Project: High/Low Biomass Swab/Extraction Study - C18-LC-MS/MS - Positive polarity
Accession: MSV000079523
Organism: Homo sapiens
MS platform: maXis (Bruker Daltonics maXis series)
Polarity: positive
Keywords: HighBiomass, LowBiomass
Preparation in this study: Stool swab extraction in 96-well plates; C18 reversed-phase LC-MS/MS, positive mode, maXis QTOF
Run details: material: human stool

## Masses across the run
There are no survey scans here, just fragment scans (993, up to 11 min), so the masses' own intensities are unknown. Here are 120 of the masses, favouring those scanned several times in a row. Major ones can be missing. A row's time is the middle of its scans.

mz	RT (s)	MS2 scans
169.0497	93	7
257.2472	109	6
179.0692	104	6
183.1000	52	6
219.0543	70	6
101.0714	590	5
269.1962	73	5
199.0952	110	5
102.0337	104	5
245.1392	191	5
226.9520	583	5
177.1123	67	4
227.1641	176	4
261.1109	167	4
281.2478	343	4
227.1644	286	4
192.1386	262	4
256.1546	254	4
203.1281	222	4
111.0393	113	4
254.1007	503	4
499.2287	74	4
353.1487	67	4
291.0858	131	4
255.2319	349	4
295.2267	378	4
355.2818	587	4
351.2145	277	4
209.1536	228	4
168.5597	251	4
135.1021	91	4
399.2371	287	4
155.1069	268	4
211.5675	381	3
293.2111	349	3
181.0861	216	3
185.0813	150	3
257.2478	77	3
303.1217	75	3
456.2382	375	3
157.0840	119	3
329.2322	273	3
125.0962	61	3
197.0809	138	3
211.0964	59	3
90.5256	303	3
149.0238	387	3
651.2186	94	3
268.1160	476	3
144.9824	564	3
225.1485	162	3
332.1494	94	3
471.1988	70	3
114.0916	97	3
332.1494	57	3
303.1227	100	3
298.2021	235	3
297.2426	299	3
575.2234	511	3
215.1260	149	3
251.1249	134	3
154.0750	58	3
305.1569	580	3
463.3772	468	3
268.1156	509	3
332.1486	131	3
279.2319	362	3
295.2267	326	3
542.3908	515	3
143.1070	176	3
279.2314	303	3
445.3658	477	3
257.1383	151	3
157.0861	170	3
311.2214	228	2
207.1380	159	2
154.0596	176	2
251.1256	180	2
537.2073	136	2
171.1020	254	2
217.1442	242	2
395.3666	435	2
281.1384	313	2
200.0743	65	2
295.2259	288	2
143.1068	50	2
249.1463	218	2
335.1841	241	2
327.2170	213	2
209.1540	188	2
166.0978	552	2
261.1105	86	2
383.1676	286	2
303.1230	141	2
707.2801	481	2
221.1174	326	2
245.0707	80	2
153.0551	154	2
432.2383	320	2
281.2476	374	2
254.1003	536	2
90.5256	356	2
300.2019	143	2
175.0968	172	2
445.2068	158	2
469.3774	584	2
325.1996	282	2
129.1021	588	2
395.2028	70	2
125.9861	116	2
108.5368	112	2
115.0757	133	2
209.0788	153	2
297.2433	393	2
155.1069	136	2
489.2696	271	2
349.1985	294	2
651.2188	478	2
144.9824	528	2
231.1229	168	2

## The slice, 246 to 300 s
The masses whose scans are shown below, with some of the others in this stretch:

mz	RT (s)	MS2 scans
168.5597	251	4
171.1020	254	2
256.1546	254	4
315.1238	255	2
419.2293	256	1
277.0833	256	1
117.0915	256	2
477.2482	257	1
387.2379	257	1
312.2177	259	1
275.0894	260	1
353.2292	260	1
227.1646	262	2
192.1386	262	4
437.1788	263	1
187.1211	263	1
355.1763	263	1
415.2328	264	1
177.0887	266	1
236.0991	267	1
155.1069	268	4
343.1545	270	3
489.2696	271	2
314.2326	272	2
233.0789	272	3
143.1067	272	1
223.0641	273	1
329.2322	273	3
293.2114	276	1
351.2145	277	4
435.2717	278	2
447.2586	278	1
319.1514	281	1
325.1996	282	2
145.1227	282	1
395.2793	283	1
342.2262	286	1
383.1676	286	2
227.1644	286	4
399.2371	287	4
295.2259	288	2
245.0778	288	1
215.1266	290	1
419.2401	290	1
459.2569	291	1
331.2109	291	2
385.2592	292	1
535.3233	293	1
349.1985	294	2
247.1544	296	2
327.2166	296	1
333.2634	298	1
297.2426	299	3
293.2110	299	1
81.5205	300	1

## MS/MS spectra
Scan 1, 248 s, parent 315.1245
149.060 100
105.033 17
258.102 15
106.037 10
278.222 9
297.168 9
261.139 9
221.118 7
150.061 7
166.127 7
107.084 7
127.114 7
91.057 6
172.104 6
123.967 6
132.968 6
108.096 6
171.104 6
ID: Ion formula probably C18H19O5+.
Chance of each structure for C18H18O5 [M+H]+: Diethylene glycol dibenzoate, O=C(OCCOCCOC(=O)c1ccccc1)c1ccccc1: 39%; something else: 61%
Annotated peaks: 105.033 C7H5O+; 107.084 C8H11+; 149.060 C9H9O2+ (loss of C9H10O3)

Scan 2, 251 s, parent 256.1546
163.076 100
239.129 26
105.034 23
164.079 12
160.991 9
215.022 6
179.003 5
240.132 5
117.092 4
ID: C13H22NO4+; most likely C13H18O4 as [M+NH4]+. No structure assigned. Likely class: Benzene and substituted derivatives.
Chance of each structure for C13H18O4 [M+NH4]+: 1-(2-hydroxypropoxy)propan-2-yl benzoate, CC(O)COCC(C)OC(=O)c1ccccc1: 28%; 1-(1-hydroxypropan-2-yloxy)propan-2-yl benzoate, CC(CO)OCC(C)OC(=O)c1ccccc1: 9%; 2-(2-hydroxypropoxy)propyl benzoate, CC(O)COC(C)COC(=O)c1ccccc1: 7%; 2-(1-hydroxypropan-2-yloxy)propyl benzoate, CC(CO)OC(C)COC(=O)c1ccccc1: 3%; something else: 53%
Annotated peaks: 105.034 C7H5O+; 117.092 C6H13O2+ (loss of C7H9NO2); 163.076 C10H11O2+; 239.129 C13H19O4+ (loss of NH3)

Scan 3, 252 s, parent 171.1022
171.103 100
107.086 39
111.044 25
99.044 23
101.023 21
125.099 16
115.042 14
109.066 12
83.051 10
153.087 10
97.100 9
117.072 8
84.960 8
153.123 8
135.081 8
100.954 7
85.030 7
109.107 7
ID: Ion formula C9H15O3+; adduct and structure open.

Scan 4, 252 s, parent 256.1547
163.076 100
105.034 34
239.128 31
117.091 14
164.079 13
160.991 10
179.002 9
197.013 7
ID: C13H22NO4+; most likely C13H18O4 as [M+NH4]+. No structure assigned. Likely class: Benzene and substituted derivatives.
Chance of each structure for C13H18O4 [M+NH4]+: 1-(2-hydroxypropoxy)propan-2-yl benzoate, CC(O)COCC(C)OC(=O)c1ccccc1: 28%; 1-(1-hydroxypropan-2-yloxy)propan-2-yl benzoate, CC(CO)OCC(C)OC(=O)c1ccccc1: 9%; 2-(2-hydroxypropoxy)propyl benzoate, CC(O)COC(C)COC(=O)c1ccccc1: 7%; 2-(1-hydroxypropan-2-yloxy)propyl benzoate, CC(CO)OC(C)COC(=O)c1ccccc1: 3%; something else: 53%
Annotated peaks: 105.034 C7H5O+; 117.091 C6H13O2+ (loss of C7H9NO2); 163.076 C10H11O2+; 239.128 C13H19O4+ (loss of NH3)

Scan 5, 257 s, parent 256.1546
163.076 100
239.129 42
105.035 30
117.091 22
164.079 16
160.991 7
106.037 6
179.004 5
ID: C13H22NO4+; most likely C13H18O4 as [M+NH4]+. No structure assigned. Likely class: Benzene and substituted derivatives.
Chance of each structure for C13H18O4 [M+NH4]+: 1-(2-hydroxypropoxy)propan-2-yl benzoate, CC(O)COCC(C)OC(=O)c1ccccc1: 28%; 1-(1-hydroxypropan-2-yloxy)propan-2-yl benzoate, CC(CO)OCC(C)OC(=O)c1ccccc1: 9%; 2-(2-hydroxypropoxy)propyl benzoate, CC(O)COC(C)COC(=O)c1ccccc1: 7%; 2-(1-hydroxypropan-2-yloxy)propyl benzoate, CC(CO)OC(C)COC(=O)c1ccccc1: 3%; something else: 53%
Annotated peaks: 105.035 C7H5O+; 117.091 C6H13O2+ (loss of C7H9NO2); 163.076 C10H11O2+; 239.129 C13H19O4+ (loss of NH3)

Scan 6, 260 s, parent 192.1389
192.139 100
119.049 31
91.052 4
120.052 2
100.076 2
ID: Ion formula C12H18NO+; adduct and structure open. Likely class: Benzene and substituted derivatives. This scan alone may not settle the call.
Annotated peaks: 100.076 C5H10NO+ (loss of C7H8); 119.049 C8H7O+ (loss of C4H11N); 192.139 precursor

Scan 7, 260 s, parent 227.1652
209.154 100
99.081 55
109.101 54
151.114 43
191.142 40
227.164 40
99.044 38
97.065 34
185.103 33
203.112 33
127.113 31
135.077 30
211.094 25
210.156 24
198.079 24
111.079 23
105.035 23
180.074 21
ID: Ion formula probably C13H23O3+. Some main peaks are unassigned, so the spectrum may be mixed.

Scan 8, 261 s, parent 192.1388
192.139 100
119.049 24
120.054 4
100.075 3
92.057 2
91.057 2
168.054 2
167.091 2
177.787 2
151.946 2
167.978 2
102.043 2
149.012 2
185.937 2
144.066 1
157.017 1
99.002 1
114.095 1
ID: Tentatively DEET, CCN(CC)C(=O)c1cccc(C)c1 (C12H17NO, [M+H]+). Likely class: Benzene and substituted derivatives.
Chance of each structure for C12H17NO [M+H]+: DEET, CCN(CC)C(=O)c1cccc(C)c1: 56%; N,N-diethyl-4-methylbenzamide, CCN(CC)C(=O)c1ccc(C)cc1: 17%; something else: 27%
Annotated peaks: 100.075 C5H10NO+ (loss of C7H8); 119.049 C8H7O+ (loss of C4H11N); 192.139 precursor

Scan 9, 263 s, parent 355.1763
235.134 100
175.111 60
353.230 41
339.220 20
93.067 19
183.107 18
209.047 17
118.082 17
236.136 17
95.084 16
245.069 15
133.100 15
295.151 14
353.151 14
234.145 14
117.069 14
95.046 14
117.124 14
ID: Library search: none. No confident formula. Precursor loses C6H12O6 to 175.111.

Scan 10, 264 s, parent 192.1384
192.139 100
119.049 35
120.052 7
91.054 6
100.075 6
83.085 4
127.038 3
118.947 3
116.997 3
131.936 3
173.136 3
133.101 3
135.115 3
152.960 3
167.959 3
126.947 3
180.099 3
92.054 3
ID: Tentatively DEET, CCN(CC)C(=O)c1cccc(C)c1 (C12H17NO, [M+H]+). Likely class: Benzene and substituted derivatives.
Chance of each structure for C12H17NO [M+H]+: DEET, CCN(CC)C(=O)c1cccc(C)c1: 56%; N,N-diethyl-4-methylbenzamide, CCN(CC)C(=O)c1ccc(C)cc1: 14%; N,N-diethyl-2-methylbenzamide, CCN(CC)C(=O)c1ccccc1C: 4%; something else: 26%
Annotated peaks: 83.085 C6H11+ (loss of C6H7NO); 91.054 C7H7+ (loss of C5H11NO); 100.075 C5H10NO+ (loss of C7H8); 119.049 C8H7O+ (loss of C4H11N); 133.101 C10H13+ (loss of C2H5NO); 192.139 precursor

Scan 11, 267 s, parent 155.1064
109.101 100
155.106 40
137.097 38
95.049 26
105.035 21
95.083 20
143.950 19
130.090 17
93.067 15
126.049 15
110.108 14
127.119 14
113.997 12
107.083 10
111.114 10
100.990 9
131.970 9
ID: C9H15O2+; most likely C9H14O2 as [M+H]+. No structure assigned. This scan alone may not settle the call.
Chance of each structure for C9H14O2 [M+H]+: 2-nonen-4-olide, CCCCCC1C=CC(=O)O1: 35%; 2-butan-2-yl-2,3-dihydropyran-6-one, CCC(C)C1CC=CC(=O)O1: 4%; something else: 61%
Annotated peaks: 95.049 C6H7O+ (loss of C3H8O); 109.101 C8H13+ (loss of CH2O2); 137.097 C9H13O+ (loss of H2O); 155.106 precursor

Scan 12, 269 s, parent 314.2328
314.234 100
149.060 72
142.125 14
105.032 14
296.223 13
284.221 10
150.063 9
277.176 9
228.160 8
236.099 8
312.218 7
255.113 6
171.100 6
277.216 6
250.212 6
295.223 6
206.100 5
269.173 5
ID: Ion formula probably C17H32NO4+.
Annotated peaks: 149.060 C9H9O2+; 171.100 C9H15O3+ (loss of C8H17NO); 228.160 C12H22NO3+ (loss of C5H10O); 269.173 C15H25O4+ (loss of C2H7N); 284.221 C16H30NO3+ (loss of CH2O); 296.223 C17H30NO3+ (loss of H2O); 314.234 precursor

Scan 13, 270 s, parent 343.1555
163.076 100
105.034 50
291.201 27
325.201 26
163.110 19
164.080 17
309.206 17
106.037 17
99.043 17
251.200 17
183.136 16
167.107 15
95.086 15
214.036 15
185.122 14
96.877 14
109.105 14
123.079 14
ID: C20H23O5+; most likely C20H22O5 as [M+H]+. No structure assigned. Some main peaks are unassigned, so the spectrum may be mixed.

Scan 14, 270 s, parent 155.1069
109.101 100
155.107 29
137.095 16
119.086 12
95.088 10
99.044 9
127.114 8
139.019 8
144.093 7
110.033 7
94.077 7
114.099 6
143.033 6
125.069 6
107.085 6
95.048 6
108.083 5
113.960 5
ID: Ion formula C9H15O2+; adduct and structure open. This scan alone may not settle the call.
Chance of each structure for C9H14O2 [M+H]+: CC1=C(O)C(=O)CC(C)(C)C1: 8%; 5-pentyl-3H-furan-2-one, CCCCCC1=CCC(=O)O1: 5%; something else: 87%
Annotated peaks: 95.048 C6H7O+ (loss of C3H8O); 99.044 C5H7O2+ (loss of C4H8); 107.085 C8H11+ (loss of CH4O2); 109.101 C8H13+ (loss of CH2O2); 119.086 C9H11+ (loss of 2 H2O); 137.095 C9H13O+ (loss of H2O); 155.107 precursor

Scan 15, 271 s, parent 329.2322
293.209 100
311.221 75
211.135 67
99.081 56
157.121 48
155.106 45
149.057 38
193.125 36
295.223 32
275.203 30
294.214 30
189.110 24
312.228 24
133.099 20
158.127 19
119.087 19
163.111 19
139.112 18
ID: C18H33O5+; most likely C18H32O5 as [M+H]+. No structure assigned.
Annotated peaks: 99.081 C6H11O+; 119.087 C9H11+; 139.112 C9H15O+ (loss of C9H18O4); 155.106 C9H15O2+ (loss of C9H18O3); 163.111 C11H15O+; 211.135 C12H19O3+ (loss of C6H14O2); 275.203 C18H27O2+ (loss of 3 H2O); 293.209 C18H29O3+ (loss of 2 H2O); 311.221 C18H31O4+ (loss of H2O)

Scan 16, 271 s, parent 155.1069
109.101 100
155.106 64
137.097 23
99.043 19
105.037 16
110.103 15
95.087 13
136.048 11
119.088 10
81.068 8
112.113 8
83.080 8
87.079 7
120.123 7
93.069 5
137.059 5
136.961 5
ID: Ion formula C9H15O2+; adduct and structure open. This scan alone may not settle the call.
Annotated peaks: 87.079 C5H11O+ (loss of C4H4O); 93.069 C7H9+ (loss of C2H6O2); 95.087 C7H11+ (loss of C2H4O2); 99.043 C5H7O2+ (loss of C4H8); 109.101 C8H13+ (loss of CH2O2); 137.097 C9H13O+ (loss of H2O); 155.106 precursor

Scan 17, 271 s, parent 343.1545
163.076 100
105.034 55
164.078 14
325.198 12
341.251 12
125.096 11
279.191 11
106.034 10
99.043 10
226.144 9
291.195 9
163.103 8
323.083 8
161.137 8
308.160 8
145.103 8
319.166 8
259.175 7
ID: [M+H]+ of C20H22O5; a weak lead is Di(propylene glycol) dibenzoate, CC(COCC(C)OC(=O)c1ccccc1)OC(=O)c1ccccc1 or something close to it.
Chance of each structure for C20H22O5 [M+H]+: Di(propylene glycol) dibenzoate, CC(COCC(C)OC(=O)c1ccccc1)OC(=O)c1ccccc1: 43%; 2-(2-benzoyloxypropoxy)propyl benzoate, CC(COC(=O)c1ccccc1)OCC(C)OC(=O)c1ccccc1: 19%; 3-(3-benzoyloxypropoxy)propyl benzoate, O=C(OCCCOCCCOC(=O)c1ccccc1)c1ccccc1: 11%; something else: 27%
Annotated peaks: 105.034 C7H5O+; 125.096 C8H13O+; 145.103 C11H13+ (loss of C9H10O5); 163.076 C10H11O2+ (loss of C10H12O3)

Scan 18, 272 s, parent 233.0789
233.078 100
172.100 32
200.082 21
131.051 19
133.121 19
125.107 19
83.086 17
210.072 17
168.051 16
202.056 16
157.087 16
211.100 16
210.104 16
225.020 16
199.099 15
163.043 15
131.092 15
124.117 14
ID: Ion formula probably C11H14NaO4+. This ion alone may not settle the call. Some main peaks are unassigned, so the spectrum may be mixed.

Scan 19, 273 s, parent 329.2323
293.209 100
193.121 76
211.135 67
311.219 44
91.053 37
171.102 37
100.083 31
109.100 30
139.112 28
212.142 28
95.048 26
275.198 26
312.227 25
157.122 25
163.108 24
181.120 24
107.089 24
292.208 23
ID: Ion formula probably C18H33O5+.

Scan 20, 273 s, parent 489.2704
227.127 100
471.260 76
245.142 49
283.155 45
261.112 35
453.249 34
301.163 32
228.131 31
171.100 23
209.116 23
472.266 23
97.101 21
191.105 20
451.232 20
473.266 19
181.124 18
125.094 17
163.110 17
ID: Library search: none. Tentative formulas, best first: C23H38N4NaO6+, score 0.11; C25H37N4O6+, score 0.11. Precursor loses H2O to 471.260, 2 H2O to 453.249. Fragments with one fitting formula: 97.101 C7H13+.

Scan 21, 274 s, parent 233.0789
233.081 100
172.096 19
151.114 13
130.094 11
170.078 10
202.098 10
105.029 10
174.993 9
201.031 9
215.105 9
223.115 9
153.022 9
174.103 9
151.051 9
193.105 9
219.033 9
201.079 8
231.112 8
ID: Ion formula probably C11H14NaO4+. This ion alone may not settle the call.

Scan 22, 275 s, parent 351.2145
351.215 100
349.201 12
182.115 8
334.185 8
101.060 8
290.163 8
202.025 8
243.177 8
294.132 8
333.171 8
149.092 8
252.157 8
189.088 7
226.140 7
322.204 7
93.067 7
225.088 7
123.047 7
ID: Appears at about the same time as scan 15, and the two masses fit one molecule, C18H32O5, as [M+H]+ there and [M+Na]+ here. From this scan alone: Ion formula probably C20H31O5+. This scan alone may not settle the call.

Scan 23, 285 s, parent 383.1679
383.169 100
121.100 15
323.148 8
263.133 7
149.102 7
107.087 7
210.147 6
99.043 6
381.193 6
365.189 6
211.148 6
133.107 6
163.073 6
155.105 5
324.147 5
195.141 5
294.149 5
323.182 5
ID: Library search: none. No confident formula. Precursor loses C2H4O2 to 323.148. Fragments with one fitting formula: 107.087 C8H11+.

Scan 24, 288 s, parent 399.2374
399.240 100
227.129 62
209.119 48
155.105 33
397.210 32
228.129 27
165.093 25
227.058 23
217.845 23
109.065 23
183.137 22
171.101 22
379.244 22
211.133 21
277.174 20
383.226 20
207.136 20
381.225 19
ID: Ion formula probably C21H35O7+.

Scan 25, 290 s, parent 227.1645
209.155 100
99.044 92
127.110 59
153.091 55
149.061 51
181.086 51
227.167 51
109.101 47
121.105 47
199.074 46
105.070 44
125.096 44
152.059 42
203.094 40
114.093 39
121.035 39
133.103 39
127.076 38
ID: Ion formula C13H23O3+; adduct and structure open. Some main peaks are unassigned, so the spectrum may be mixed.

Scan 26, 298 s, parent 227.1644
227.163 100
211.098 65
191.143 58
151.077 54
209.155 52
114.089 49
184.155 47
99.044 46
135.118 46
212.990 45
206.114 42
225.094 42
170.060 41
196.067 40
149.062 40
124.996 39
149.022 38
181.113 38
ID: Ion formula probably C13H23O3+. Some main peaks are unassigned, so the spectrum may be mixed.

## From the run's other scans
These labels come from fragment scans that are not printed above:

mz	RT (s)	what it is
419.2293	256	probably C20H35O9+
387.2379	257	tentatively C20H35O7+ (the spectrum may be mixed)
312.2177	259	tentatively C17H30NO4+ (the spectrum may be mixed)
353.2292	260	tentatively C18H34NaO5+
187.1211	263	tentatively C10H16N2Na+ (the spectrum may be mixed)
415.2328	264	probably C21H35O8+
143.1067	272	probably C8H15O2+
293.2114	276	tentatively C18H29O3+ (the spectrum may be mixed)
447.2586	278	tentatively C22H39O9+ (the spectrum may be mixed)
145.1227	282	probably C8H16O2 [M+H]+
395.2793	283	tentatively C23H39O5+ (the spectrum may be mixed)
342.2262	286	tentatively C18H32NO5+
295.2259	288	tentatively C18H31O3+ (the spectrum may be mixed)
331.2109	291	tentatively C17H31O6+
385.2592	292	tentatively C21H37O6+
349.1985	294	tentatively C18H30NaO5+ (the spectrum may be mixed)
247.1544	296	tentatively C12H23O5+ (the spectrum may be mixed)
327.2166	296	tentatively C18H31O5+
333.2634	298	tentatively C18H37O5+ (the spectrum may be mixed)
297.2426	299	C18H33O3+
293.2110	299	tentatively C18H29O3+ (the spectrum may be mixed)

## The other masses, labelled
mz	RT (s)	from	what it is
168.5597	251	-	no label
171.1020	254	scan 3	probably C9H15O3+
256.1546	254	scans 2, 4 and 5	probably C13H18O4 [M+NH4]+
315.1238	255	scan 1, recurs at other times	tentatively C18H19O5+ (perhaps background, or a peak's tail)
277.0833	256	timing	probably [M+K]+ of the molecule that gives 256.1546 (C13H18O4)
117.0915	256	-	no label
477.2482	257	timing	probably [2M+H]+ of the molecule that gives 256.1546 (C13H18O4)
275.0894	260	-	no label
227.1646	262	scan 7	tentatively C13H23O3+ (the spectrum may be mixed)
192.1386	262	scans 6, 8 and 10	tentatively DEET, C12H17NO [M+H]+
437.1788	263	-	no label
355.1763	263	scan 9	no label
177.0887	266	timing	probably [M+Na]+ of the molecule that gives 155.1069 (C9H14O2)
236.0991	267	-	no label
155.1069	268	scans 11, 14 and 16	probably C9H14O2 [M+H]+
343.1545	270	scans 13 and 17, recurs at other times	tentatively Di(propylene glycol) dibenzoate or an isomer, C20H22O5 [M+H]+, usually a lab contaminant (perhaps background, or a peak's tail)
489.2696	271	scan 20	no label
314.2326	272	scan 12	tentatively C17H32NO4+
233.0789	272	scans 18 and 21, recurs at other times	tentatively C11H14NaO4+ (the spectrum may be mixed) (perhaps background, or a peak's tail)
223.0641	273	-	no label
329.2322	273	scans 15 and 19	probably C18H32O5 [M+H]+
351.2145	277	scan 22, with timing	tentatively C20H31O5+, though it may just be [M+Na]+ of the molecule that gives 329.2322 (C18H32O5)
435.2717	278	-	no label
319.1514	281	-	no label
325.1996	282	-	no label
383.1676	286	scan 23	no label
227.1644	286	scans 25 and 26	probably C13H23O3+ (the spectrum may be mixed)
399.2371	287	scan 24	tentatively C21H35O7+
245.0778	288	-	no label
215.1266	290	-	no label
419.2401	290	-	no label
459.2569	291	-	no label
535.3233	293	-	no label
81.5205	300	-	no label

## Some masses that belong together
- At 254 s, 3 masses probably come from one molecule, C13H18O4: 256.1546 [M+NH4]+, 277.0833 [M+K]+ and 477.2482 [2M+H]+.
- At 268 s, 2 masses probably come from one molecule, C9H14O2: 155.1069 [M+H]+ and 177.0887 [M+Na]+.